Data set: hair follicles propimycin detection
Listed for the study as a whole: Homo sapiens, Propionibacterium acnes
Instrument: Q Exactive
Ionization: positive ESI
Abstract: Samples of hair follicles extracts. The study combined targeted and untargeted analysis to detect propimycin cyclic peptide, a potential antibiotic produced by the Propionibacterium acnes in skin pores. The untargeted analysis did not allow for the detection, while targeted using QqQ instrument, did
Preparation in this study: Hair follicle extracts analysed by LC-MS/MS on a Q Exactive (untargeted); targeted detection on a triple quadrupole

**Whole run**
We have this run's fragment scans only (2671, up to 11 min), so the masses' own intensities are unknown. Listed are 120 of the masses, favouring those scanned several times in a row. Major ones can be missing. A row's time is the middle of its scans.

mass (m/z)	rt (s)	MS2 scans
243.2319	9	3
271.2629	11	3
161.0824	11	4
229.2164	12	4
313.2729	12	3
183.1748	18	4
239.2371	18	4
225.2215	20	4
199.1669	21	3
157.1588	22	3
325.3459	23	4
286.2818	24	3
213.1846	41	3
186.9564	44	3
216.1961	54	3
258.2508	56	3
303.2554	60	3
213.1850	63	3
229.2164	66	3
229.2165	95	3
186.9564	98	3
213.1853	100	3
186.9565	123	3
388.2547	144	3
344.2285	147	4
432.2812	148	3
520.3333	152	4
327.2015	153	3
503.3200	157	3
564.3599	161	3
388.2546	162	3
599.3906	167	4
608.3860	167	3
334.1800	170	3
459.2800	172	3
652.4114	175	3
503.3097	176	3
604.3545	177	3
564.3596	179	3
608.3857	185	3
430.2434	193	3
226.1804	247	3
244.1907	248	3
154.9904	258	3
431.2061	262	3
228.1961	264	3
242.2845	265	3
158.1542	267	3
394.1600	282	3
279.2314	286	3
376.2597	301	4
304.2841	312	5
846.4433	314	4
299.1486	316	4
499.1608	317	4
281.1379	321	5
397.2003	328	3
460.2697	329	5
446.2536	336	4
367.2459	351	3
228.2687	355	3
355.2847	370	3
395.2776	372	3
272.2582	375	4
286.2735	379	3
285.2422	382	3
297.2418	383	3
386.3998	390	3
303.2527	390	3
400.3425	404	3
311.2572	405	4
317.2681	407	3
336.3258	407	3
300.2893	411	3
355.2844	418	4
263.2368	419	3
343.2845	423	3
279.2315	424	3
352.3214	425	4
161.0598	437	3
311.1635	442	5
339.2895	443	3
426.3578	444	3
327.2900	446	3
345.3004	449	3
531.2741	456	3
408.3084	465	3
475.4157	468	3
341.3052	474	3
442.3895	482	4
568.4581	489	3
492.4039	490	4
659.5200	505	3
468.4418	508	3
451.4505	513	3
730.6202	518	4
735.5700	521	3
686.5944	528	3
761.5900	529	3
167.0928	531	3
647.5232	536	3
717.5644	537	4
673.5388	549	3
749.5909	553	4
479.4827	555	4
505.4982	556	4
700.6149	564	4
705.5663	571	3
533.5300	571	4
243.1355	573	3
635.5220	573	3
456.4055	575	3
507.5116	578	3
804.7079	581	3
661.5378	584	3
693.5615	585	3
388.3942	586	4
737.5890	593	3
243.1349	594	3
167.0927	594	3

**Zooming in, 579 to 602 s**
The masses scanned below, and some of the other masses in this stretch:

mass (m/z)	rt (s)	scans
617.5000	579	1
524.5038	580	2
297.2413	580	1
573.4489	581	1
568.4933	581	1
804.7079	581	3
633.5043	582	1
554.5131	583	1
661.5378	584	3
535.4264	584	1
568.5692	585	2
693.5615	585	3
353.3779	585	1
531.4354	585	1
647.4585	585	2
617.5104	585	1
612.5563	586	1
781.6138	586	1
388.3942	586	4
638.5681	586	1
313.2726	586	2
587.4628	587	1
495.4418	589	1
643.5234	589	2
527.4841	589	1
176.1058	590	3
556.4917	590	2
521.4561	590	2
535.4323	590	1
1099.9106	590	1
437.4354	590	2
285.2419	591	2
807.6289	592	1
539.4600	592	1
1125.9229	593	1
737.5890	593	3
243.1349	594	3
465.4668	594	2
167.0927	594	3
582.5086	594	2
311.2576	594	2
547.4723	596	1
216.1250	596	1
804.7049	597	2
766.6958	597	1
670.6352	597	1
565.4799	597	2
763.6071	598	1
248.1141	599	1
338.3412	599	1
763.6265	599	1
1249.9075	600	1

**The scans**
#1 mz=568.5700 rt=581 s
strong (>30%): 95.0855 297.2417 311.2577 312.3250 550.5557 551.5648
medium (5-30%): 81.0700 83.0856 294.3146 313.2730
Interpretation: Candidate ion formulas, none certain: C36H74NO3+, score 0.82. If right, neutral C36H73NO3, [M+H]+. If C36H74NO3+: fragment formulas: 550.5557 C36H72NO2+, 313.2730 C19H37O3+, 312.3250 C20H42NO+, 311.2577 C19H35O3+, 297.2417 C18H33O3+, 294.3146 C20H40N+, 95.0855 C7H11+, 83.0856 C6H11+, 81.0700 C6H9+.

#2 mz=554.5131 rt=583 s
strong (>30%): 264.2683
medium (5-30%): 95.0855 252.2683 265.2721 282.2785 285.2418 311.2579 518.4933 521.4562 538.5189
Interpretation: Likely formula C34H67NO4 ([M+H]+, ion C34H68NO4+).
Annotated peaks: 95.0855: C7H11+ | 252.2683: C17H34N+ | 264.2683: C18H34N+ | 282.2785: C18H36NO+ | 285.2418: C17H33O3+ | 311.2579: C19H35O3+ | 518.4933: C34H64NO2+ (2 H2O lost)

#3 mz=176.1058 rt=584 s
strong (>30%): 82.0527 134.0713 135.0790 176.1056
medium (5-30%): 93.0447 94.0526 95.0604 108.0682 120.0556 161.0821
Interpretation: Not annotated.

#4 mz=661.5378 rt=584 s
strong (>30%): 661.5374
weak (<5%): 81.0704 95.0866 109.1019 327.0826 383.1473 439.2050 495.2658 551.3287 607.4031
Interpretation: Ion formula probably C39H74NaO6+. The call may need more than this one scan.

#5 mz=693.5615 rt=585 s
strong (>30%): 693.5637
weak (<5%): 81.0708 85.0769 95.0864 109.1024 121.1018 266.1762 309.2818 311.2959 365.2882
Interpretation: Likely formula C40H78O7 ([M+Na]+, ion C40H78NaO7+). Class: Glycerolipids. This ion alone may not settle the call.
Annotated peaks: 81.0708: C6H9+ | 95.0864: C7H11+ | 311.2959: C20H39O2+ | 365.2882: C19H41O6+ | 693.5637: C40H78NaO7+ precursor

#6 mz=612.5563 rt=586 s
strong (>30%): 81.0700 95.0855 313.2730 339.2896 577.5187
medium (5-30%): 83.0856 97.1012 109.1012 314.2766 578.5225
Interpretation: Lipid: DG 16:0_18:1 (C37H70O5, [M+NH4]+). Chain lengths come from the fragments; sn-positions and double-bond positions are open.
Annotated peaks: 81.0700: C6H9+ | 83.0856: C6H11+ | 95.0855: C7H11+ | 97.1012: C7H13+ | 109.1012: C8H13+ | 313.2730: C19H37O3+ | 339.2896: C21H39O3+ | 577.5187: C37H69O4+ (H2O + NH3 lost)

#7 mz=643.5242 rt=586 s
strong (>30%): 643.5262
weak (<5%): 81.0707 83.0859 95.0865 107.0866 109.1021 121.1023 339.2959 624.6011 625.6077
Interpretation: Ion formula probably C39H72NaO5+. Class: Glycerolipids.
Annotated peaks: 81.0707: C6H9+ | 83.0859: C6H11+ | 95.0865: C7H11+ | 107.0866: C8H11+ | 109.1021: C8H13+ | 643.5262: C39H72NaO5+ precursor

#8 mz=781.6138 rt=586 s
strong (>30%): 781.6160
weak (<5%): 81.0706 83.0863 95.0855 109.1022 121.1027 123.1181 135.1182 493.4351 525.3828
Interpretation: Low-mass fragments fit 109.1022 C8H13+, 95.0855 C7H11+, 83.0863 C6H11+, 81.0706 C6H9+.

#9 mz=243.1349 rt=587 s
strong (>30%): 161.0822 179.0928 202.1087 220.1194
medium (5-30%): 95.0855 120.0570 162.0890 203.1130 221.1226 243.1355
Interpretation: Composition C12H15N6+; not identified further. This ion alone may not settle the call.
Annotated peaks: 95.0855: C7H11+ | 161.0822: C8H9N4+ (C4H6N2 lost) | 202.1087: C10H12N5+ (C2H3N lost) | 243.1355: C12H15N6+ precursor

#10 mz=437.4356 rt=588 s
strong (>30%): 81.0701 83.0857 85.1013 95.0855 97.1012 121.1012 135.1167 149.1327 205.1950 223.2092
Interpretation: Candidate ion formulas, none certain: C29H57O2+, score 0.48. Low-mass fragments fit 149.1327 C11H17+, 97.1012 C7H13+, 95.0855 C7H11+, 85.1013 C6H13+, 83.0857 C6H11+, 81.0701 C6H9+.

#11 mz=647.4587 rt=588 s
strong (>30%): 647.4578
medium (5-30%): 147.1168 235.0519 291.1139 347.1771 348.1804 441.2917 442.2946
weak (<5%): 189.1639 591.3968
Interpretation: [M+H]+ of C42H63O3P; best candidate, uncertain: Irgafos 168, CC(C)(C)c1ccc(OP(Oc2ccc(C(C)(C)C)cc2C(C)(C)C)Oc2ccc(C(C)(C)C)cc2C(C)(C)C)c(C(C)(C)C)c1. Class: Benzene and substituted derivatives.
Annotated peaks: 147.1168: C11H15+ | 189.1639: C14H21+ | 235.0519: C12H12O3P+ | 291.1139: C16H20O3P+ | 347.1771: C20H28O3P+ | 591.3968: C38H56O3P+ (C4H8 lost) | 647.4578: C42H64O3P+ precursor
Possible structures for C42H63O3P [M+H]+ (probability): Irgafos 168, CC(C)(C)c1ccc(OP(Oc2ccc(C(C)(C)C)cc2C(C)(C)C)Oc2ccc(C(C)(C)C)cc2C(C)(C)C)c(C(C)(C)C)c1 (60%) | tris(3,5-ditert-butylphenyl) phosphite, CC(C)(C)c1cc(OP(Oc2cc(C(C)(C)C)cc(C(C)(C)C)c2)Oc2cc(C(C)(C)C)cc(C(C)(C)C)c2)cc(C(C)(C)C)c1 (4%) | something else (36%)

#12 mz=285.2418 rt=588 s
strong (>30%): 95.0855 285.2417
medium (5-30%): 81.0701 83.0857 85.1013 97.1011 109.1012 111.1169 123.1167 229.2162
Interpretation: Composition C17H33O3+; not identified further. May be an in-source fragment.
Annotated peaks: 81.0701: C6H9+ | 83.0857: C6H11+ | 85.1013: C6H13+ | 95.0855: C7H11+ | 97.1011: C7H13+ | 109.1012: C8H13+ | 111.1169: C8H15+ | 229.2162: C14H29O2+ (C3H4O lost) | 285.2417: C17H33O3+ precursor

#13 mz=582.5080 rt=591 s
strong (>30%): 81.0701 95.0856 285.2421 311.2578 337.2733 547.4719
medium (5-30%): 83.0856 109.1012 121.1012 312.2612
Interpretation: DG 32:2, C35H64O5, [M+NH4]+; diacylglycerol by its class-specific fragments. Sum composition; the individual chains are not resolved.
Annotated peaks: 81.0701: C6H9+ | 83.0856: C6H11+ | 95.0856: C7H11+ | 109.1012: C8H13+ | 285.2421: C17H33O3+ | 311.2578: C19H35O3+ | 337.2733: C21H37O3+ | 547.4719: C35H63O4+ (H2O + NH3 lost)

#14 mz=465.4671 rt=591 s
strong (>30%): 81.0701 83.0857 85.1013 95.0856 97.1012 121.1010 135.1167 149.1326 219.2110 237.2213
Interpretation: Candidate ion formulas, none certain: C31H61O2+, score 0.76. If C31H61O2+: peaks explained: 237.2213 C16H29O+, 219.2110 C16H27+, 149.1326 C11H17+, 97.1012 C7H13+, 95.0856 C7H11+, 85.1013 C6H13+, 83.0857 C6H11+, 81.0701 C6H9+.

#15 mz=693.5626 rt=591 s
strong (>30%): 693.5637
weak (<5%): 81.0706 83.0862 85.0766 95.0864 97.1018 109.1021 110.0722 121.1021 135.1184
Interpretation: Likely formula C40H78O7 ([M+Na]+, ion C40H78NaO7+). This ion alone may not settle the call.
Annotated peaks: 81.0706: C6H9+ | 83.0862: C6H11+ | 95.0864: C7H11+ | 97.1018: C7H13+ | 109.1021: C8H13+ | 693.5637: C40H78NaO7+ precursor

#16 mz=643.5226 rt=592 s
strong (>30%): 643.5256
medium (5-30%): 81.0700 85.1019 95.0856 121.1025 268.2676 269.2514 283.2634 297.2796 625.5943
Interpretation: Ion formula probably C39H72NaO5+. A better scan would help confirm this.
Annotated peaks: 81.0700: C6H9+ | 85.1019: C6H13+ | 95.0856: C7H11+ | 283.2634: C18H35O2+ | 297.2796: C19H37O2+ | 643.5256: C39H72NaO5+ precursor

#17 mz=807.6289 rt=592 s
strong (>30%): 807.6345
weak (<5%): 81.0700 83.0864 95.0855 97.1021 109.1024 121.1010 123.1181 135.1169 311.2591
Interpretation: Ion formula probably C46H88NaO9+. This ion alone may not settle the call.
Annotated peaks: 81.0700: C6H9+ | 83.0864: C6H11+ | 95.0855: C7H11+ | 97.1021: C7H13+ | 311.2591: C19H35O3+ | 807.6345: C46H88NaO9+ precursor

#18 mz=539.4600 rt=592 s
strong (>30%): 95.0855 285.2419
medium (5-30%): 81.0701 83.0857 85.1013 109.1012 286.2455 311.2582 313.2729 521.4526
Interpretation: Low-mass fragments fit 109.1012 C8H13+, 95.0855 C7H11+, 85.1013 C6H13+, 83.0857 C6H11+, 81.0701 C6H9+.

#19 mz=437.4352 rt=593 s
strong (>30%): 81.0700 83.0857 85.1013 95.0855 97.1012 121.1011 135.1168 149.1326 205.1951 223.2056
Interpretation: Candidate ion formulas, none certain: C29H57O2+, score 0.73. If C29H57O2+: fragment formulas: 223.2056 C15H27O+, 205.1951 C15H25+, 149.1326 C11H17+, 97.1012 C7H13+, 95.0855 C7H11+, 85.1013 C6H13+, 83.0857 C6H11+, 81.0700 C6H9+.

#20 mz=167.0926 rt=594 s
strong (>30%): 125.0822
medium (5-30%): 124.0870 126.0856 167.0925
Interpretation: Likely formula C7H10N4O ([M+H]+, ion C7H11N4O+). Class: Organonitrogen compounds.
Annotated peaks: 124.0870: C6H10N3+ (HNCO lost) | 125.0822: C5H9N4+ (C2H2O lost) | 167.0925: C7H11N4O+ precursor
Possible structures for C7H10N4O [M+H]+ (probability): CC(=O)Nc1nc(C)nc(C)n1 (in silico) (6%) | CC(=O)Nc1nnc(C)c(C)n1 (in silico) (5%) | N-[6-(methylamino)pyrimidin-4-yl]acetamide, CNc1cc(NC(C)=O)ncn1 (4%) | something else (85%)

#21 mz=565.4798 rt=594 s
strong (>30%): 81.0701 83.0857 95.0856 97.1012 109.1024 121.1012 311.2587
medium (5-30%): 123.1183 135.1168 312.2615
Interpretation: Appears at about the same time as scan 13, and together they fit one molecule, C35H64O5, as [M+NH4]+ there and [M+H]+ here. The ion is then C35H65O5+.
Annotated peaks: 81.0701: C6H9+ | 83.0857: C6H11+ | 95.0856: C7H11+ | 97.1012: C7H13+ | 311.2587: C19H35O3+

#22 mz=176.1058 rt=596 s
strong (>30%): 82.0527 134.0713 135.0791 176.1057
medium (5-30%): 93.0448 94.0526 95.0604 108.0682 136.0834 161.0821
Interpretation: No confident match or formula.

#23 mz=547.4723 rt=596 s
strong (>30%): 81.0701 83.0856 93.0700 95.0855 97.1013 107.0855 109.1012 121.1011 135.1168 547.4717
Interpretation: Comes out with scan 13, and the two masses fit one molecule, C35H64O5, as [M+NH4]+ there and [M+H-H2O]+ here. The ion is then C35H63O4+.
Annotated peaks: 81.0701: C6H9+ | 83.0856: C6H11+ | 93.0700: C7H9+ | 95.0855: C7H11+ | 97.1013: C7H13+ | 107.0855: C8H11+ | 109.1012: C8H13+ | 547.4717: C35H63O4+ precursor

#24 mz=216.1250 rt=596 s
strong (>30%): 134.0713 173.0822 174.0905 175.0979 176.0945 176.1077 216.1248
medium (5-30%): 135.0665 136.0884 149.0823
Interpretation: Ion formula probably C11H14N5+. The call may need more than this one scan.
Annotated peaks: 134.0713: C7H8N3+ (C4H6N2 lost) | 135.0665: C6H7N4+ (C5H7N lost) | 149.0823: C7H9N4+ (C4H5N lost) | 173.0822: C9H9N4+ (C2H5N lost) | 174.0905: C9H10N4+• | 175.0979: C9H11N4+ (C2H3N lost) | 216.1248: C11H14N5+ precursor

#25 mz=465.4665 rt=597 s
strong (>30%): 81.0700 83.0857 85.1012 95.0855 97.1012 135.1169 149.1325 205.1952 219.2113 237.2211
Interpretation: Candidate ion formulas, none certain: C31H61O2+, score 0.78. If C31H61O2+: peaks explained: 237.2211 C16H29O+, 219.2113 C16H27+, 205.1952 C15H25+, 149.1325 C11H17+, 97.1012 C7H13+, 95.0855 C7H11+, 85.1012 C6H13+, 83.0857 C6H11+, 81.0700 C6H9+.

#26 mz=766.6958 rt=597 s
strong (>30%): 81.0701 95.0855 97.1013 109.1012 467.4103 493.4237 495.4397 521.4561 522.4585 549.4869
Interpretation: [M+NH4]+ of TG 44:1, C47H88O6 (rule-based lipid annotation).
Annotated peaks: 81.0701: C6H9+ | 95.0855: C7H11+ | 97.1013: C7H13+ | 109.1012: C8H13+ | 467.4103: C29H55O4+ | 493.4237: C31H57O4+ | 495.4397: C31H59O4+ | 521.4561: C33H61O4+ | 549.4869: C35H65O4+

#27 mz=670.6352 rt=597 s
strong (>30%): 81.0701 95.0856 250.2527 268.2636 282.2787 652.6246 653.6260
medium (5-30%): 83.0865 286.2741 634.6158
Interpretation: Probably Cer 41:0;O4, C41H83NO5, as [M+H]+.
Annotated peaks: 81.0701: C6H9+ | 83.0865: C6H11+ | 95.0856: C7H11+ | 250.2527: C17H32N+ | 268.2636: C17H34NO+ | 282.2787: C18H36NO+ | 286.2741: C17H36NO2+ | 634.6158: C41H80NO3+ (2 H2O lost) | 652.6246: C41H82NO4+ (H2O lost)

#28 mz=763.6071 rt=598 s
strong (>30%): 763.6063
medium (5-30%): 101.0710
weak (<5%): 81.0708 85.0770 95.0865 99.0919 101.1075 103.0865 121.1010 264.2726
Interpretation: Low-mass fragments fit 103.0865 C4H11N2O+, 101.1075 C5H13N2+, 101.0710 C4H9N2O+, 99.0919 C5H11N2+, 95.0865 C7H11+, 85.0770 C4H9N2+, 81.0708 C6H9+.

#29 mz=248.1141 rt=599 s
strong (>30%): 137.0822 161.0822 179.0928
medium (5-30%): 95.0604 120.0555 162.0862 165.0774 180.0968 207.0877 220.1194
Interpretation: Ion formula probably C11H14N5O2+.
Annotated peaks: 95.0604: C5H7N2+ | 120.0555: C6H6N3+ | 137.0822: C6H9N4+ | 161.0822: C8H9N4+ (C3H5NO2 lost) | 165.0774: C7H9N4O+ (C4H5NO lost) | 179.0928: C8H11N4O+ (C3H3NO lost) | 207.0877: C9H11N4O2+ (C2H3N lost) | 220.1194: C10H14N5O+ (CO lost)

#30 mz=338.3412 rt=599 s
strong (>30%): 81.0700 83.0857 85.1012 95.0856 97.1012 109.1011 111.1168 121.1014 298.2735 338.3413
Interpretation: Likely formula C22H43NO ([M+H]+, ion C22H44NO+). Class: Fatty Acyls.
Annotated peaks: 81.0700: C6H9+ | 83.0857: C6H11+ | 85.1012: C6H13+ | 95.0856: C7H11+ | 97.1012: C7H13+ | 109.1011: C8H13+ | 111.1168: C8H15+ | 338.3413: C22H44NO+ precursor

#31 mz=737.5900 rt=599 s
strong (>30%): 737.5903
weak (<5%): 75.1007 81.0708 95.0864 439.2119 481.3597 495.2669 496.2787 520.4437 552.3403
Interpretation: Low-mass fragments fit 95.0864 C7H11+, 81.0708 C6H9+.

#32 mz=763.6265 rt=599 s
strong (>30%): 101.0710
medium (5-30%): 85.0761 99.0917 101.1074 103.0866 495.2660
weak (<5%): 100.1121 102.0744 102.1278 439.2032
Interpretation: Low-mass fragments fit 103.0866 C4H11N2O+, 101.1074 C5H13N2+, 101.0710 C4H9N2O+, 99.0917 C5H11N2+, 85.0761 C4H9N2+.

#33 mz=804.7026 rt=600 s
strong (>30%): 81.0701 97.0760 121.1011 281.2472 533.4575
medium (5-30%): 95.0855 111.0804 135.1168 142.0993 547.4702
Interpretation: Ion formula probably C50H94NO6+. A better scan would help confirm this.
Annotated peaks: 81.0701: C6H9+ | 95.0855: C7H11+ | 111.0804: C7H11O+ | 281.2472: C18H33O2+ | 533.4575: C34H61O4+ | 547.4702: C35H63O4+

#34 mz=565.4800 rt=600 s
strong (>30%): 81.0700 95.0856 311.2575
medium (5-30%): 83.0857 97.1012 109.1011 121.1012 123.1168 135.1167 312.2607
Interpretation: Elutes with scan 13, and the two masses fit one molecule, C35H64O5, as [M+NH4]+ there and [M+H]+ here. So this ion is probably C35H65O5+.
Annotated peaks: 81.0700: C6H9+ | 83.0857: C6H11+ | 95.0856: C7H11+ | 97.1012: C7H13+ | 109.1011: C8H13+ | 311.2575: C19H35O3+

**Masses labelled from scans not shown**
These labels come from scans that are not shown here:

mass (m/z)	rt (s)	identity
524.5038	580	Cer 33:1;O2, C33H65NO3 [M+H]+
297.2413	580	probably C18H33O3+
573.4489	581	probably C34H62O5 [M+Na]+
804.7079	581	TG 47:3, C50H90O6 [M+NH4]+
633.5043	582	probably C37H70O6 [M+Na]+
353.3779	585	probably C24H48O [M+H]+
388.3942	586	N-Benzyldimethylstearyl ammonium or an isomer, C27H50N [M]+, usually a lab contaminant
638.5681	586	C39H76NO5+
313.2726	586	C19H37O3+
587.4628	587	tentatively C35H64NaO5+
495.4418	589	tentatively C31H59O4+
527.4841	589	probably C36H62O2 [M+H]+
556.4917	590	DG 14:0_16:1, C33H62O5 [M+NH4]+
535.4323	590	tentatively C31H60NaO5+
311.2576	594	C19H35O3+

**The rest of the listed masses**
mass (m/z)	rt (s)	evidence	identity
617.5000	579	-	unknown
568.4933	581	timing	probably [M+NH4]+ of the molecule that gives 573.4489 (C34H62O5)
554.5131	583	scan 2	probably C34H67NO4 [M+H]+
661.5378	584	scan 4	tentatively C39H74NaO6+
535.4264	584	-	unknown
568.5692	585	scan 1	unknown
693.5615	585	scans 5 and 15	probably C40H78O7 [M+Na]+
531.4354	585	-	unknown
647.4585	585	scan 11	tentatively Irgafos 168, C42H63O3P [M+H]+, usually a lab contaminant
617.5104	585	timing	probably [M+Na]+ of the molecule that gives 612.5563 (DG 16:0_18:1)
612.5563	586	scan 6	DG 16:0_18:1, C37H70O5 [M+NH4]+
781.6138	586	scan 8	unknown
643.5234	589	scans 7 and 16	tentatively C39H72NaO5+
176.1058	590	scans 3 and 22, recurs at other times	unknown (perhaps background, or a peak's tail)
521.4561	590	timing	probably [M+H-H2O]+ of the molecule that gives 556.4917 (DG 14:0_16:1)
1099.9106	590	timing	probably [2M+Na]+ of the molecule that gives 556.4917 (DG 14:0_16:1)
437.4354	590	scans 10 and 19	unknown
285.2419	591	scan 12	C17H33O3+
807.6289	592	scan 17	tentatively C46H88NaO9+
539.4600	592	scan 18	unknown
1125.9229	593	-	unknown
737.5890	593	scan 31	unknown
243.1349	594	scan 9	probably C12H15N6+
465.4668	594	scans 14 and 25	unknown
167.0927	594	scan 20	probably C7H10N4O [M+H]+
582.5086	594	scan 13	DG 32:2, C35H64O5 [M+NH4]+
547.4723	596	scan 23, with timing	probably [M+H-H2O]+ of the molecule that gives 582.5086 (DG 32:2)
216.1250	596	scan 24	tentatively C11H14N5+
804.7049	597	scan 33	tentatively C50H94NO6+
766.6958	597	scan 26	TG 44:1, C47H88O6 [M+NH4]+
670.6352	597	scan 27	likely Cer 41:0;O4, C41H83NO5 [M+H]+
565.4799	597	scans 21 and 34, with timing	probably [M+H]+ of the molecule that gives 582.5086 (DG 32:2)
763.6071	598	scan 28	unknown
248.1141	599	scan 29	tentatively C11H14N5O2+
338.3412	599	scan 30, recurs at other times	probably C22H43NO [M+H]+ (perhaps background, or a peak's tail)
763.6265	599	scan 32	unknown
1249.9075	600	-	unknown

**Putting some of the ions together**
- At 581 s, 2 masses probably come from one molecule, C34H62O5: 573.4489 [M+Na]+ and 568.4933 [M+NH4]+.
- At 586 s, 2 masses probably come from one molecule, DG 16:0_18:1 (C37H70O5): 612.5563 [M+NH4]+ and 617.5104 [M+Na]+.
- At 590 s, 3 masses probably come from one molecule, DG 14:0_16:1 (C33H62O5): 556.4917 [M+NH4]+, 521.4561 [M+H-H2O]+ and 1099.9106 [2M+Na]+.
- At 594 s, 3 masses probably come from one molecule, DG 32:2 (C35H64O5): 582.5086 [M+NH4]+, 565.4799 [M+H]+ and 547.4723 [M+H-H2O]+.